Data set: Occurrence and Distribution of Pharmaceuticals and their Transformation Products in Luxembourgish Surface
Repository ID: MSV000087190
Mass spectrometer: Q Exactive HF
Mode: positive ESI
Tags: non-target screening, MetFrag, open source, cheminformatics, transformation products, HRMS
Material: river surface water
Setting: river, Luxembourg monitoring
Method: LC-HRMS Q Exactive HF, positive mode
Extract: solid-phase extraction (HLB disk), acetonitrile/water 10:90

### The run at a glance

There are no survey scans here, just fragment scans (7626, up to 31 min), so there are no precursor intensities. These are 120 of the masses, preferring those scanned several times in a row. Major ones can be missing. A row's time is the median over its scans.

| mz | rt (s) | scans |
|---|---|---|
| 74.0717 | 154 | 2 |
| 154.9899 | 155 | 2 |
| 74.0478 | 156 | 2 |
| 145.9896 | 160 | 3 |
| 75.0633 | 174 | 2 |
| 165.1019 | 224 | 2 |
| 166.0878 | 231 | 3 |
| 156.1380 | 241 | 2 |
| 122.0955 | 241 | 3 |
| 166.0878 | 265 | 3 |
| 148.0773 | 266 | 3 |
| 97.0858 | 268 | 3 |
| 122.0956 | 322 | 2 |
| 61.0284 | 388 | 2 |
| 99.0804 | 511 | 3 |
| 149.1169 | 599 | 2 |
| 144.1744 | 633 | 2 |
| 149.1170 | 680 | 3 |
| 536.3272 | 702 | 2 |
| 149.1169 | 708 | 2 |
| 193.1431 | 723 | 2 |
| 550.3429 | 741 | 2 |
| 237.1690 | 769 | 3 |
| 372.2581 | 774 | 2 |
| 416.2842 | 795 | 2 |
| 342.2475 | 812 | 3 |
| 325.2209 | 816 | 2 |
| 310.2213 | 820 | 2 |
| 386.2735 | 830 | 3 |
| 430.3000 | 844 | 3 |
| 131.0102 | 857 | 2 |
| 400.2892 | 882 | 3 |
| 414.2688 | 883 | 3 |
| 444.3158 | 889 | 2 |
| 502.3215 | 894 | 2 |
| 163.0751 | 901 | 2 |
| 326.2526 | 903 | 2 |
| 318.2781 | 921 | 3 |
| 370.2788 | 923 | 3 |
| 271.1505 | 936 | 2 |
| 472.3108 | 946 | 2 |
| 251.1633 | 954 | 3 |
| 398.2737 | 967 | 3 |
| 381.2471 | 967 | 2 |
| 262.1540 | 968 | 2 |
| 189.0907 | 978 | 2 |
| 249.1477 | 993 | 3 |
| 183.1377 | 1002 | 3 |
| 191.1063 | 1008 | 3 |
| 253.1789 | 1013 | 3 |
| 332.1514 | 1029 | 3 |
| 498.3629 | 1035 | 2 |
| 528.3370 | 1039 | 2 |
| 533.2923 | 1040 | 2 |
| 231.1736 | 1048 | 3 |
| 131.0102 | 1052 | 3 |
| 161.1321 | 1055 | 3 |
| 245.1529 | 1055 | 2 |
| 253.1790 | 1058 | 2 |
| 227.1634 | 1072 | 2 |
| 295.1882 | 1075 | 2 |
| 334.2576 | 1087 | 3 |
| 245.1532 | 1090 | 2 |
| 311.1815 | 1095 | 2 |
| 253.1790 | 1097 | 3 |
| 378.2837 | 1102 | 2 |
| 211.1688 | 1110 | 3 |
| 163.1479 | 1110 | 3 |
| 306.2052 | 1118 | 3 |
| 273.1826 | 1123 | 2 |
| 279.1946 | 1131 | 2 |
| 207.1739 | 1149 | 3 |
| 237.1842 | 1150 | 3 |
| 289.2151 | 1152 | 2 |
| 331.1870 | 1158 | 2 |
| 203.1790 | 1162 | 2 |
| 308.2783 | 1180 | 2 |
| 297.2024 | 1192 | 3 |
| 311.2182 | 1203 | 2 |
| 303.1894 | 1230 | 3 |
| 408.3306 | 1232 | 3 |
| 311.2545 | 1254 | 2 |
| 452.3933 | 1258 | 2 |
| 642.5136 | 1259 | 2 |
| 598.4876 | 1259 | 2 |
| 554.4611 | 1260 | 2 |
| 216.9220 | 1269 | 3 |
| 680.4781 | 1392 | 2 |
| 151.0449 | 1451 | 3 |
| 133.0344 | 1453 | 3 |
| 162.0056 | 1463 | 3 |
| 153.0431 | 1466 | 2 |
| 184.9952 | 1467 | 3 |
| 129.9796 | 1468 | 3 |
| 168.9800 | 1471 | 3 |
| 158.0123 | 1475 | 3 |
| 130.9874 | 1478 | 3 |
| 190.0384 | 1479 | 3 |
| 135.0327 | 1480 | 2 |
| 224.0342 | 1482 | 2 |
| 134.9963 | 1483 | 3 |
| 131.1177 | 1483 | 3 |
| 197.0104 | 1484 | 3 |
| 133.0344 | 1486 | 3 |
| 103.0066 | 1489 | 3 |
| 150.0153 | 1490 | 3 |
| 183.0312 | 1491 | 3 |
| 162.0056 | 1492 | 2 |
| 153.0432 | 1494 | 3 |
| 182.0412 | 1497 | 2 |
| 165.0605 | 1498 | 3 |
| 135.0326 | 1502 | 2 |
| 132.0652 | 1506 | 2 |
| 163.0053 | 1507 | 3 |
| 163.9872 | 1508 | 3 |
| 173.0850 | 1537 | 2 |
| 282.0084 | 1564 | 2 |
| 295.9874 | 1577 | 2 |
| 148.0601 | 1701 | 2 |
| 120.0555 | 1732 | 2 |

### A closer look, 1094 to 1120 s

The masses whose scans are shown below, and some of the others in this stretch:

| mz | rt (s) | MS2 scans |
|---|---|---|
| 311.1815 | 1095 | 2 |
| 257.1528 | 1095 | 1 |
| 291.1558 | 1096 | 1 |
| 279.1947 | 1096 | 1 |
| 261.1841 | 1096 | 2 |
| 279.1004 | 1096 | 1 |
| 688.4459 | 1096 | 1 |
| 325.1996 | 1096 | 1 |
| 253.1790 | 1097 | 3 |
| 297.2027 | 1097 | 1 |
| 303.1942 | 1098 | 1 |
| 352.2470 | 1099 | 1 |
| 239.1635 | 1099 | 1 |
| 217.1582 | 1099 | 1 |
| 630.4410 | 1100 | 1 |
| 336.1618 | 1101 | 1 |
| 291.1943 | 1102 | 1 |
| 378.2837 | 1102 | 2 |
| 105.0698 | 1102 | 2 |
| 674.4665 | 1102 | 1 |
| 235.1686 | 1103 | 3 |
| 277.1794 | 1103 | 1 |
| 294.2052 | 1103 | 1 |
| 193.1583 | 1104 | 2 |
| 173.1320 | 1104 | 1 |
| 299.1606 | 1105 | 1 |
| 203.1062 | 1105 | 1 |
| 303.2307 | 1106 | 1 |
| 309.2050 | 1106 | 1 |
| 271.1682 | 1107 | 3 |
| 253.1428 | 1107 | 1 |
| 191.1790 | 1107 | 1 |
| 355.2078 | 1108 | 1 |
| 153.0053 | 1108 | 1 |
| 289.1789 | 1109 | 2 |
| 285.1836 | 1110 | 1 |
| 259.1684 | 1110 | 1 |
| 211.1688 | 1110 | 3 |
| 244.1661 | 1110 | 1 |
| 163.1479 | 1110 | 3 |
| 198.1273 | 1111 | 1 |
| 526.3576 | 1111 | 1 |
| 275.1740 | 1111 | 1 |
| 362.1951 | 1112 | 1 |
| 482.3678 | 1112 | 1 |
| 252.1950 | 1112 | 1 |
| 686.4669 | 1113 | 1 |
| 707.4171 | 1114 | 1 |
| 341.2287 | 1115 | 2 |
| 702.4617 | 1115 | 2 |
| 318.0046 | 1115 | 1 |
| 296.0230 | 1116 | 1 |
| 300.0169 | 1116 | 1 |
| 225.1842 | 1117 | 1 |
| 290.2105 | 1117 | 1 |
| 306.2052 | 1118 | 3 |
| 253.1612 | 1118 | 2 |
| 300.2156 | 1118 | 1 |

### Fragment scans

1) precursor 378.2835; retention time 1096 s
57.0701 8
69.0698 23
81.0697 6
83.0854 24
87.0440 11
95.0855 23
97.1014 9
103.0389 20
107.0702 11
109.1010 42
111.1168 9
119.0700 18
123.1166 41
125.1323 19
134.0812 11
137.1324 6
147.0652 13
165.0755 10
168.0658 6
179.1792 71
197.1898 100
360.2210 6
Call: Likely formula C19H36O6 ([M+NH4]+, ion C19H40NO6+). Estimated probability 0.98.
Peak assignments: m/z 57.0701 C4H9+; m/z 69.0698 C5H9+; m/z 81.0697 C6H9+; m/z 83.0854 C6H11+; m/z 87.0440 C4H7O2+; m/z 95.0855 C7H11+; m/z 97.1014 C7H13+; m/z 103.0389 C4H7O3+; m/z 107.0702 C4H11O3+; m/z 109.1010 C8H13+; m/z 111.1168 C8H15+; m/z 119.0700 C5H11O3+; m/z 123.1166 C9H15+; m/z 125.1323 C9H17+; m/z 137.1324 C10H17+; m/z 147.0652 C6H11O4+; m/z 165.0755 C6H13O5+; m/z 168.0658 C8H10NO3+; m/z 179.1792 C13H23+; m/z 197.1898 C13H25O+

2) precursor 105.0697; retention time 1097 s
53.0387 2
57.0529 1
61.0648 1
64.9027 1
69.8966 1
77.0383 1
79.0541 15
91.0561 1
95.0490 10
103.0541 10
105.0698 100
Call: Ion formula C8H9+; adduct and structure open.

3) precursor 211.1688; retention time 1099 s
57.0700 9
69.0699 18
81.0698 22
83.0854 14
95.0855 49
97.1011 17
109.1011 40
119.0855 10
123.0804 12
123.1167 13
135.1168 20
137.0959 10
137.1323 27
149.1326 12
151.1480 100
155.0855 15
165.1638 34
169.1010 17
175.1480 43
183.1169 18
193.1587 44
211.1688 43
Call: Ion formula C13H23O2+; adduct and structure open. Estimated probability 1.00.
Peak assignments: m/z 57.0700 C4H9+; m/z 69.0699 C5H9+; m/z 81.0698 C6H9+; m/z 83.0854 C6H11+; m/z 95.0855 C7H11+; m/z 97.1011 C7H13+; m/z 109.1011 C8H13+; m/z 123.0804 C8H11O+ loss of C5H12O; m/z 123.1167 C9H15+ loss of C4H8O2; m/z 135.1168 C10H15+ loss of C3H8O2; m/z 137.0959 C9H13O+ loss of C4H10O; m/z 137.1323 C10H17+ loss of C3H6O2; m/z 149.1326 C11H17+ loss of C2H6O2; m/z 151.1480 C11H19+ loss of C2H4O2; m/z 165.1638 C12H21+ loss of CH2O2; m/z 175.1480 C13H19+ loss of 2 H2O; m/z 193.1587 C13H21O+ loss of H2O; m/z 211.1688 C13H23O2+ precursor

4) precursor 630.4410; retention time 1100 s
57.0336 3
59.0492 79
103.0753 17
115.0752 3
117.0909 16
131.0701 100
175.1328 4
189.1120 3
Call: Likely formula C30H60O12 ([M+NH4]+, ion C30H64NO12+). Estimated probability 0.96.
Chance of each structure for C30H60O12 [M+NH4]+: CC(O)COC(C)COC(C)COC(C)COC(C)COC(C)COC(C)COC(C)COC(C)COC(C)C(=O)O (in silico), p=0.11; CC(O)COC(C)COC(C)COC(C)COC(C)COC(C)COC(C)COC(C)COC(C)COCCC(=O)O, p=0.04; none of these, p=0.85
Peak assignments: m/z 59.0492 C3H7O+; m/z 103.0753 C5H11O2+; m/z 117.0909 C6H13O2+; m/z 131.0701 C6H11O3+; m/z 175.1328 C9H19O3+

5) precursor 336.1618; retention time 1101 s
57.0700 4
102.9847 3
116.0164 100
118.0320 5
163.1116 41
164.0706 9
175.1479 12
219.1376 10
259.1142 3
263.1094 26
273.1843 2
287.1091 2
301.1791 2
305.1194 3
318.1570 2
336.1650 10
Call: Likely formula C18H25NO3S ([M+H]+, ion C18H26NO3S+). Estimated probability 0.81.
Peak assignments: m/z 57.0700 C4H9+; m/z 116.0164 C4H6NOS+; m/z 118.0320 C4H8NOS+; m/z 163.1116 C11H15O+; m/z 164.0706 C9H10NO2+; m/z 175.1479 C13H19+; m/z 219.1376 C14H19O2+; m/z 263.1094 C15H19O2S+ loss of C3H7NO; m/z 336.1650 C18H26NO3S+ precursor

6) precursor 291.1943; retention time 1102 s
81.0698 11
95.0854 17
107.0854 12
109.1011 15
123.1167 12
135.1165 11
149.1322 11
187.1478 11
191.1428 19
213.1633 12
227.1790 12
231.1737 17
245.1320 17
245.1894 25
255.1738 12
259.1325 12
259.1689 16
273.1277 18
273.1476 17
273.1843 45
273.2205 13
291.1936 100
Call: Ion formula C18H27O3+; adduct and structure open. Estimated probability 0.99.
Peak assignments: m/z 81.0698 C6H9+; m/z 95.0854 C7H11+; m/z 107.0854 C8H11+; m/z 109.1011 C8H13+; m/z 123.1167 C9H15+; m/z 135.1165 C10H15+; m/z 149.1322 C11H17+; m/z 187.1478 C14H19+; m/z 191.1428 C13H19O+; m/z 213.1633 C16H21+ loss of C2H6O3; m/z 227.1790 C17H23+ loss of CH2O2 + H2O; m/z 231.1737 C16H23O+ loss of C2H4O2; m/z 245.1894 C17H25O+ loss of CH2O2; m/z 255.1738 C18H23O+ loss of 2 H2O; m/z 259.1689 C17H23O2+ loss of CH4O; m/z 273.1843 C18H25O2+ loss of H2O; m/z 291.1936 C18H27O3+ precursor

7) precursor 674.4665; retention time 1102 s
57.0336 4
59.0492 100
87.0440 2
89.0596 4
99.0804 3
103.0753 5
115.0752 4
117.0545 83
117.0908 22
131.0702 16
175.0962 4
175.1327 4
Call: Tentative composition C32H68NO13+. Estimated probability 0.67.
Chance of each structure for C32H64O13 [M+NH4]+: CC(O)COC(C)COC(C)COC(C)COC(C)COC(C)COC(C)COC(C)COC(C)COC(C)COCC(=O)O (in silico), p=0.13; none of these, p=0.87
Peak assignments: m/z 57.0336 C3H5O+; m/z 59.0492 C3H7O+; m/z 103.0753 C5H11O2+; m/z 117.0545 C5H9O3+; m/z 117.0908 C6H13O2+; m/z 131.0702 C6H11O3+

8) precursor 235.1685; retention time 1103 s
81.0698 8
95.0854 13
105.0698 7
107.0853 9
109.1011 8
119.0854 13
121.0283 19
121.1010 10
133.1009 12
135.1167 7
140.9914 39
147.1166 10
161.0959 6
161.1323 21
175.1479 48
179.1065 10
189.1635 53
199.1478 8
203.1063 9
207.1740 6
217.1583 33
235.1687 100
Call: Likely formula C15H22O2 ([M+H]+, ion C15H23O2+). Estimated probability 1.00.
Chance of each structure for C15H22O2 [M+H]+: Valerenic acid, CC(=CC1CCC(C)C2CCC(C)=C12)C(=O)O, p=0.23; CC1(C)CCC=C2C1CCC1(C)OC(=O)CC21, p=0.03; none of these, p=0.74
Peak assignments: m/z 81.0698 C6H9+; m/z 95.0854 C7H11+; m/z 105.0698 C8H9+; m/z 107.0853 C8H11+; m/z 109.1011 C8H13+; m/z 119.0854 C9H11+; m/z 121.0283 C7H5O2+; m/z 121.1010 C9H13+; m/z 133.1009 C10H13+; m/z 135.1167 C10H15+; m/z 147.1166 C11H15+ loss of C4H8O2; m/z 161.0959 C11H13O+ loss of C4H10O; m/z 161.1323 C12H17+ loss of C3H6O2; m/z 175.1479 C13H19+ loss of C2H4O2; m/z 179.1065 C11H15O2+ loss of C4H8; m/z 189.1635 C14H21+ loss of CH2O2; m/z 199.1478 C15H19+ loss of 2 H2O; m/z 207.1740 C14H23O+ loss of CO; m/z 217.1583 C15H21O+ loss of H2O; m/z 235.1687 C15H23O2+ precursor

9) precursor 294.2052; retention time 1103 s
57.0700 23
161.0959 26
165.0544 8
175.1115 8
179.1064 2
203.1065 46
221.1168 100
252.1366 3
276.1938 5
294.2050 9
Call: Ion formula C17H28NO3+; adduct and structure open. Estimated probability 1.00.
Peak assignments: m/z 57.0700 C4H9+; m/z 161.0959 C11H13O+; m/z 165.0544 C9H9O3+; m/z 175.1115 C12H15O+; m/z 221.1168 C13H17O3+ loss of C4H11N; m/z 294.2050 C17H28NO3+ precursor

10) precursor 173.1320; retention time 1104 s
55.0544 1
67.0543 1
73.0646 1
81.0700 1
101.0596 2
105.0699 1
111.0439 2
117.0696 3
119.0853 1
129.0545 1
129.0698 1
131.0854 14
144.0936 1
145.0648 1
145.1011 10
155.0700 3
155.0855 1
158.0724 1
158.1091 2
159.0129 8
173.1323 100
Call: Tentative composition C13H17+. Estimated probability 0.59.
Chance of each structure: 1,1,6-Trimethyl-1,2-dihydronaphthalene, Cc1ccc2c(c1)C=CCC2(C)C as [M+H]+, p=0.09; 4,6,7-trimethyl-1,2,3,4-tetrahydronaphthalen-1-ol, Cc1cc2c(cc1C)C(O)CCC2C as [M+H-H2O]+, p=0.04; none of these, p=0.87
Peak assignments: m/z 55.0544 C4H7+; m/z 81.0700 C6H9+ loss of C7H8; m/z 105.0699 C8H9+ loss of C5H8; m/z 117.0696 C9H9+ loss of C4H8; m/z 119.0853 C9H11+ loss of C4H6; m/z 131.0854 C10H11+ loss of C3H6; m/z 145.1011 C11H13+ loss of C2H4; m/z 158.1091 C12H14+•; m/z 173.1323 C13H17+ precursor

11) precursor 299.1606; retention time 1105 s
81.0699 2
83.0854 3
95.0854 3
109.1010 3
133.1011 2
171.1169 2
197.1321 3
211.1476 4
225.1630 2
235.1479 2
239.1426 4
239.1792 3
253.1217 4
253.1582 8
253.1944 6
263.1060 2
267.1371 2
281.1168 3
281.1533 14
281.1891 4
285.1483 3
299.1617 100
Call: Ion formula C17H24NaO3+; adduct and structure open. This ion alone may not settle the call.

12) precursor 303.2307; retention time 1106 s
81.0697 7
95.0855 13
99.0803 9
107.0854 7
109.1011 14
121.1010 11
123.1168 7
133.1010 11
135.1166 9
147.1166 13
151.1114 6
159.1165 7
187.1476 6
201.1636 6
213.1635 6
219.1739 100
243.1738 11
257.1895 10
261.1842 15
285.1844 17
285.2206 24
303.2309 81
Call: Ion formula C20H31O2+; adduct and structure open. Estimated probability 1.00.
Peak assignments: m/z 81.0697 C6H9+; m/z 95.0855 C7H11+; m/z 99.0803 C6H11O+; m/z 107.0854 C8H11+; m/z 109.1011 C8H13+; m/z 121.1010 C9H13+; m/z 123.1168 C9H15+; m/z 133.1010 C10H13+; m/z 135.1166 C10H15+; m/z 147.1166 C11H15+; m/z 151.1114 C10H15O+; m/z 159.1165 C12H15+; m/z 187.1476 C14H19+; m/z 201.1636 C15H21+; m/z 213.1635 C16H21+ loss of C4H10O2; m/z 219.1739 C15H23O+ loss of C5H8O; m/z 243.1738 C17H23O+ loss of C3H8O; m/z 257.1895 C18H25O+ loss of C2H6O; m/z 261.1842 C17H25O2+ loss of C3H6; m/z 285.2206 C20H29O+ loss of H2O; m/z 303.2309 C20H31O2+ precursor

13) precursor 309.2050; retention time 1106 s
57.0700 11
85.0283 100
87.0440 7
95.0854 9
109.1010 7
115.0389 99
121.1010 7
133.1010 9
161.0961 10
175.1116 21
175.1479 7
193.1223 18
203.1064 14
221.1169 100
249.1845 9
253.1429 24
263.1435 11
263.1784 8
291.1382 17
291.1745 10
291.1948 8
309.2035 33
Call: Ion formula C18H29O4+; adduct and structure open. Estimated probability 0.99.
Peak assignments: m/z 57.0700 C4H9+; m/z 85.0283 C4H5O2+; m/z 87.0440 C4H7O2+; m/z 95.0854 C7H11+; m/z 109.1010 C8H13+; m/z 115.0389 C5H7O3+; m/z 121.1010 C9H13+; m/z 133.1010 C10H13+; m/z 161.0961 C11H13O+; m/z 175.1116 C12H15O+; m/z 175.1479 C13H19+; m/z 193.1223 C12H17O2+; m/z 221.1169 C13H17O3+ loss of C5H12O; m/z 249.1845 C16H25O2+ loss of C2H4O2; m/z 253.1429 C14H21O4+ loss of C4H8; m/z 291.1948 C18H27O3+ loss of H2O; m/z 309.2035 C18H29O4+ precursor

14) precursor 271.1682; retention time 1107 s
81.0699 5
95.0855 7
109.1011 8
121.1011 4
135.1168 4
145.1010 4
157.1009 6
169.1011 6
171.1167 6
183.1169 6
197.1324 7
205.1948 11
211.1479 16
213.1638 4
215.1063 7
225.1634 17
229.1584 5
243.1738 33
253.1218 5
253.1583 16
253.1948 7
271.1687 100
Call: Ion formula C18H23O2+; adduct and structure open. Estimated probability 0.99.
Peak assignments: m/z 81.0699 C6H9+; m/z 95.0855 C7H11+; m/z 109.1011 C8H13+; m/z 121.1011 C9H13+; m/z 135.1168 C10H15+; m/z 145.1010 C11H13+; m/z 157.1009 C12H13+; m/z 169.1011 C13H13+; m/z 171.1167 C13H15+; m/z 183.1169 C14H15+ loss of C4H8O2; m/z 197.1324 C15H17+ loss of C3H6O2; m/z 211.1479 C16H19+ loss of C2H4O2; m/z 213.1638 C16H21+ loss of C2H2O2; m/z 215.1063 C14H15O2+ loss of C4H8; m/z 225.1634 C17H21+ loss of CH2O2; m/z 229.1584 C16H21O+ loss of C2H2O; m/z 243.1738 C17H23O+ loss of CO; m/z 253.1583 C18H21O+ loss of H2O; m/z 271.1687 C18H23O2+ precursor

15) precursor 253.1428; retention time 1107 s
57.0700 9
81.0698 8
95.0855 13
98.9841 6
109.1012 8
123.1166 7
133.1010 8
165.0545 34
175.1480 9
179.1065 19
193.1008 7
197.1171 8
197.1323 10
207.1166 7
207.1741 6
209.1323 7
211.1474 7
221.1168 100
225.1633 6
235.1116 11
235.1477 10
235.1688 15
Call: Likely formula C14H20O4 ([M+H]+, ion C14H21O4+). Estimated probability 0.82.
Peak assignments: m/z 57.0700 C4H9+; m/z 81.0698 C6H9+; m/z 95.0855 C7H11+; m/z 109.1012 C8H13+; m/z 123.1166 C9H15+; m/z 133.1010 C10H13+; m/z 165.0545 C9H9O3+ loss of C5H12O; m/z 175.1480 C13H19+ loss of CH2O4; m/z 179.1065 C11H15O2+ loss of C3H6O2; m/z 197.1171 C11H17O3+ loss of C3H4O; m/z 221.1168 C13H17O3+ loss of CH4O

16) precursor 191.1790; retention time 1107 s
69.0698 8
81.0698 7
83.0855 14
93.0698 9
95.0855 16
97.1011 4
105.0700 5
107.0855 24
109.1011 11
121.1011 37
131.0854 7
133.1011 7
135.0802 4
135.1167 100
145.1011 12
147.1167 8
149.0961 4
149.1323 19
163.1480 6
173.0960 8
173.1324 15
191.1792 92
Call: Ion formula C14H23+; adduct and structure open. Estimated probability 1.00.
Peak assignments: m/z 69.0698 C5H9+; m/z 81.0698 C6H9+; m/z 83.0855 C6H11+; m/z 93.0698 C7H9+ loss of C7H14; m/z 95.0855 C7H11+ loss of C7H12; m/z 97.1011 C7H13+ loss of C7H10; m/z 105.0700 C8H9+ loss of C6H14; m/z 107.0855 C8H11+ loss of C6H12; m/z 109.1011 C8H13+ loss of C6H10; m/z 121.1011 C9H13+ loss of C5H10; m/z 133.1011 C10H13+ loss of C4H10; m/z 135.1167 C10H15+ loss of C4H8; m/z 147.1167 C11H15+ loss of C3H8; m/z 149.1323 C11H17+ loss of C3H6; m/z 163.1480 C12H19+ loss of C2H4; m/z 191.1792 C14H23+ precursor

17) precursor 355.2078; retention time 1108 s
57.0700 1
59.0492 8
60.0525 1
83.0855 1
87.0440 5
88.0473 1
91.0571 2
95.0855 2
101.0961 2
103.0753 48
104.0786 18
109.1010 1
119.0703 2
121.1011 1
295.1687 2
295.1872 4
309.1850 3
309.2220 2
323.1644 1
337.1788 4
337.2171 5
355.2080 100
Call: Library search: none. No formula scored well. By mass alone: 119.0703 C5H11O3+, 87.0440 C4H7O2+, 59.0492 C3H7O+.

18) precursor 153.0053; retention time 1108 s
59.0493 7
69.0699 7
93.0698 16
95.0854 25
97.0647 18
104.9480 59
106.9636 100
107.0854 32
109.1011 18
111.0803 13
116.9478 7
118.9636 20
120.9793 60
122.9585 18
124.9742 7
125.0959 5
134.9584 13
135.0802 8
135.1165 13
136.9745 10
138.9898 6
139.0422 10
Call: Likely inorganic or metal-containing ion. A better scan would help confirm this. Estimated probability 0.78.

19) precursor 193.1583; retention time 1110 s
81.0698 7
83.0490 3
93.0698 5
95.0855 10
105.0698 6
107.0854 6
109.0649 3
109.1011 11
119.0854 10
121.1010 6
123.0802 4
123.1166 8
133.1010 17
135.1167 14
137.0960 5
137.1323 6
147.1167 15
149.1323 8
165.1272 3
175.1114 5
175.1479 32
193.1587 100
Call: Ion formula C13H21O+; adduct and structure open. Estimated probability 0.99.
Peak assignments: m/z 81.0698 C6H9+; m/z 83.0490 C5H7O+; m/z 93.0698 C7H9+; m/z 95.0855 C7H11+ loss of C6H10O; m/z 105.0698 C8H9+ loss of C5H12O; m/z 107.0854 C8H11+ loss of C5H10O; m/z 109.0649 C7H9O+ loss of C6H12; m/z 109.1011 C8H13+ loss of C5H8O; m/z 119.0854 C9H11+ loss of C4H10O; m/z 121.1010 C9H13+ loss of C4H8O; m/z 123.0802 C8H11O+ loss of C5H10; m/z 123.1166 C9H15+ loss of C4H6O; m/z 133.1010 C10H13+ loss of C3H8O; m/z 135.1167 C10H15+ loss of C3H6O; m/z 137.0960 C9H13O+ loss of C4H8; m/z 137.1323 C10H17+ loss of C3H4O; m/z 147.1167 C11H15+ loss of C2H6O; m/z 149.1323 C11H17+ loss of C2H4O; m/z 165.1272 C11H17O+ loss of C2H4; m/z 175.1479 C13H19+ loss of H2O; m/z 193.1587 C13H21O+ precursor

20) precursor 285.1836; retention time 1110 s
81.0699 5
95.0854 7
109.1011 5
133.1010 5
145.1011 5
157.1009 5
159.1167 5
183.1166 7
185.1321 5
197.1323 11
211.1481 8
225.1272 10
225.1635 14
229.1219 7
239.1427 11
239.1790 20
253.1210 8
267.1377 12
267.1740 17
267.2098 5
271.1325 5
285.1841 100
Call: Ion formula C19H25O2+; adduct and structure open. Estimated probability 1.00.
Peak assignments: m/z 81.0699 C6H9+; m/z 95.0854 C7H11+; m/z 109.1011 C8H13+; m/z 133.1010 C10H13+; m/z 145.1011 C11H13+; m/z 157.1009 C12H13+; m/z 159.1167 C12H15+; m/z 183.1166 C14H15+; m/z 185.1321 C14H17+; m/z 197.1323 C15H17+ loss of C4H8O2; m/z 211.1481 C16H19+ loss of C3H6O2; m/z 225.1272 C16H17O+ loss of C3H8O; m/z 225.1635 C17H21+ loss of C2H4O2; m/z 229.1219 C15H17O2+ loss of C4H8; m/z 239.1427 C17H19O+ loss of C2H6O; m/z 239.1790 C18H23+ loss of CH2O2; m/z 267.1740 C19H23O+ loss of H2O; m/z 285.1841 C19H25O2+ precursor

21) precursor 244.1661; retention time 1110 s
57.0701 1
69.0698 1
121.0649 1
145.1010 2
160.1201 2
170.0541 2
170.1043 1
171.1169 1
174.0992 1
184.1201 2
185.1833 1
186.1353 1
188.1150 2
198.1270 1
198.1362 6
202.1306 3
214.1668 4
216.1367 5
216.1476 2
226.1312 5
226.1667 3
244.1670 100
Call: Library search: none. No formula scored well. By mass alone: 69.0698 C5H9+, 57.0701 C4H9+.

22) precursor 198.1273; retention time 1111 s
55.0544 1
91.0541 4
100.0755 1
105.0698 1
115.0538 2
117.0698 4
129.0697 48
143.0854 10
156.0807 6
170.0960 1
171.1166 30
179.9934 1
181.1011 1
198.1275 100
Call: Ion formula C14H16N+; adduct and structure open. Estimated probability 1.00.
Peak assignments: m/z 91.0541 C7H7+; m/z 117.0698 C9H9+ loss of C5H7N; m/z 129.0697 C10H9+ loss of C4H7N; m/z 143.0854 C11H11+ loss of C3H5N; m/z 156.0807 C11H10N+ loss of C3H6; m/z 171.1166 C13H15+ loss of HCN; m/z 198.1275 C14H16N+ precursor

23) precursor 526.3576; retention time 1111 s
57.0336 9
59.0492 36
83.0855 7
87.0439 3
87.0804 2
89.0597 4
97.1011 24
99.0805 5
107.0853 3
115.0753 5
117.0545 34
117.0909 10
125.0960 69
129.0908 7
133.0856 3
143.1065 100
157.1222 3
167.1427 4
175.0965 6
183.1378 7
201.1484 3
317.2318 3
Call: Likely formula C25H48O10 ([M+NH4]+, ion C25H52NO10+). Estimated probability 0.94. Class: Carboxylic acids and derivatives.
Peak assignments: m/z 57.0336 C3H5O+; m/z 59.0492 C3H7O+; m/z 83.0855 C6H11+; m/z 89.0597 C4H9O2+; m/z 97.1011 C7H13+; m/z 99.0805 C6H11O+; m/z 115.0753 C6H11O2+; m/z 117.0545 C5H9O3+; m/z 117.0909 C6H13O2+; m/z 125.0960 C8H13O+; m/z 129.0908 C7H13O2+; m/z 143.1065 C8H15O2+; m/z 167.1427 C11H19O+; m/z 175.0965 C8H15O4+; m/z 183.1378 C11H19O2+

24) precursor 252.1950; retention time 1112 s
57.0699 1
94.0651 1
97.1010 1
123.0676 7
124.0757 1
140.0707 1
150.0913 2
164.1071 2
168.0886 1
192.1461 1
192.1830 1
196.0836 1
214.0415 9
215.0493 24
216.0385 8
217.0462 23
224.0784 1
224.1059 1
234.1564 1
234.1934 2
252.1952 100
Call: Ion formula C15H26NO2+; adduct and structure open. This ion alone may not settle the call.

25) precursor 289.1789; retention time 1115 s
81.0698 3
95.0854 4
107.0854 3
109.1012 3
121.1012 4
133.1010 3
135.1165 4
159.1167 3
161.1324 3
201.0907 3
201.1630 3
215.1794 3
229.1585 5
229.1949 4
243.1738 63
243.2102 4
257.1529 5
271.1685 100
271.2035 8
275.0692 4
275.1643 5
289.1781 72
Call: Ion formula C18H25O3+; adduct and structure open. Estimated probability 0.99.
Peak assignments: m/z 95.0854 C7H11+; m/z 229.1585 C16H21O+ loss of C2H4O2; m/z 243.1738 C17H23O+ loss of CH2O2; m/z 257.1529 C17H21O2+ loss of CH4O; m/z 271.1685 C18H23O2+ loss of H2O; m/z 275.1643 C17H23O3+ loss of CH2; m/z 289.1781 C18H25O3+ precursor

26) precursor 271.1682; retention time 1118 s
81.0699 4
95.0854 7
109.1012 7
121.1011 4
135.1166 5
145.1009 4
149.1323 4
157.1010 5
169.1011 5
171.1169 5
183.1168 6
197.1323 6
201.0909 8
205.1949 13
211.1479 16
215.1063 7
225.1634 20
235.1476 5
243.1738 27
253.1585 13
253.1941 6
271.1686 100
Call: Ion formula C18H23O2+; adduct and structure open. Estimated probability 0.99.
Peak assignments: m/z 81.0699 C6H9+; m/z 95.0854 C7H11+; m/z 109.1012 C8H13+; m/z 121.1011 C9H13+; m/z 135.1166 C10H15+; m/z 145.1009 C11H13+; m/z 149.1323 C11H17+; m/z 157.1010 C12H13+; m/z 169.1011 C13H13+; m/z 171.1169 C13H15+; m/z 183.1168 C14H15+ loss of C4H8O2; m/z 197.1323 C15H17+ loss of C3H6O2; m/z 201.0909 C13H13O2+ loss of C5H10; m/z 211.1479 C16H19+ loss of C2H4O2; m/z 215.1063 C14H15O2+ loss of C4H8; m/z 225.1634 C17H21+ loss of CH2O2; m/z 235.1476 C18H19+ loss of 2 H2O; m/z 243.1738 C17H23O+ loss of CO; m/z 253.1585 C18H21O+ loss of H2O; m/z 271.1686 C18H23O2+ precursor

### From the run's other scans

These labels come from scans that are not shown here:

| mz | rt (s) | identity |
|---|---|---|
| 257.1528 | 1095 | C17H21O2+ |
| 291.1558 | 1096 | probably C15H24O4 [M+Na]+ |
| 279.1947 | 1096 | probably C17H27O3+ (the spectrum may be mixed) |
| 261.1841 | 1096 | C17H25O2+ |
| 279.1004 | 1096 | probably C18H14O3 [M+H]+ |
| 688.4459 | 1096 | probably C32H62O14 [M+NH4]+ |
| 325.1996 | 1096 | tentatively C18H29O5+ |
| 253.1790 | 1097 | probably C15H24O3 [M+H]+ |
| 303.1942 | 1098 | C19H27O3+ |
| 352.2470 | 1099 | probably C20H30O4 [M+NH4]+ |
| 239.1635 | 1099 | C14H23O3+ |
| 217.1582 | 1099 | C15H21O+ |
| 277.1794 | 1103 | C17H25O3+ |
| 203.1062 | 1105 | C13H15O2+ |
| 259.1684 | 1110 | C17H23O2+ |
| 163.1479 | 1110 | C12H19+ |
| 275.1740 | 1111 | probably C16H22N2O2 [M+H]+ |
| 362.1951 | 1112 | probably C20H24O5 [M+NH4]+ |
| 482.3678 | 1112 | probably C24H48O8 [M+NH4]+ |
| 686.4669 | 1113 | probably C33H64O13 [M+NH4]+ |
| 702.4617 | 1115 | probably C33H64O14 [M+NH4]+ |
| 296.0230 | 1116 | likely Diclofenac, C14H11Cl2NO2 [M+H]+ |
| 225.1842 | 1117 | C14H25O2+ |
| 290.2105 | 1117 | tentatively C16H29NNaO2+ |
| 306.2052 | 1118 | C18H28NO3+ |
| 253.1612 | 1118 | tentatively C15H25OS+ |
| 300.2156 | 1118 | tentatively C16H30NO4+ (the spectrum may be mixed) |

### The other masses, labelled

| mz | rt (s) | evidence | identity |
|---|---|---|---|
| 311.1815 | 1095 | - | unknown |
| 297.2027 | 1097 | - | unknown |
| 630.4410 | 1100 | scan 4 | probably C30H60O12 [M+NH4]+ |
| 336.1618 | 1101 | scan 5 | probably C18H25NO3S [M+H]+ |
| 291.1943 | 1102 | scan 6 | C18H27O3+ |
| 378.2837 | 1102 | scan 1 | probably C19H36O6 [M+NH4]+ |
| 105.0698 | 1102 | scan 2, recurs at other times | probably C8H9+ (perhaps background, or a peak's tail) |
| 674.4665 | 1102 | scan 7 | tentatively C32H68NO13+ |
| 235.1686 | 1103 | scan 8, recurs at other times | probably C15H22O2 [M+H]+ (perhaps background, or a peak's tail) |
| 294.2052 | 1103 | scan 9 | C17H28NO3+ |
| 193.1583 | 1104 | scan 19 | C13H21O+ |
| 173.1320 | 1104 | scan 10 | tentatively C13H17+ |
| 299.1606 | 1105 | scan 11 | probably C17H24NaO3+ |
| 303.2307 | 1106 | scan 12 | C20H31O2+ |
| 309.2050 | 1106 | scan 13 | C18H29O4+ |
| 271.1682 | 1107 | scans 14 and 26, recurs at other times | C18H23O2+ (perhaps background, or a peak's tail) |
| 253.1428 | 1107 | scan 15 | probably C14H20O4 [M+H]+ |
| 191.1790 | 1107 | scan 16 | C14H23+ |
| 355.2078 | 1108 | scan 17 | unknown |
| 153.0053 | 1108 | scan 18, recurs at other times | probably an inorganic or metal-containing ion (perhaps background, or a peak's tail) |
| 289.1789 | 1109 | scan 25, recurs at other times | C18H25O3+ (perhaps background, or a peak's tail) |
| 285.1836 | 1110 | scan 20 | C19H25O2+ |
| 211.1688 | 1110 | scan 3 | C13H23O2+ |
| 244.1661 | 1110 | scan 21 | unknown |
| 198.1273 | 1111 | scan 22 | C14H16N+ |
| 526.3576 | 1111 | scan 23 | probably C25H48O10 [M+NH4]+ |
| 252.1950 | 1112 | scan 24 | probably C15H26NO2+ |
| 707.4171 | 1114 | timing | probably [M+Na]+ of the molecule that gives 702.4617 (C33H64O14) |
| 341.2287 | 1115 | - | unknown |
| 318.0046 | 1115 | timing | probably [M+Na]+ of the molecule that gives 296.0230 (likely Diclofenac) |
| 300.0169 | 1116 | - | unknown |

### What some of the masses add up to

- At 1115 s, 2 masses probably come from one molecule, C33H64O14: 702.4617 [M+NH4]+ and 707.4171 [M+Na]+.
- At 1116 s, 2 masses probably come from one molecule, likely Diclofenac (C14H11Cl2NO2): 296.0230 [M+H]+ and 318.0046 [M+Na]+.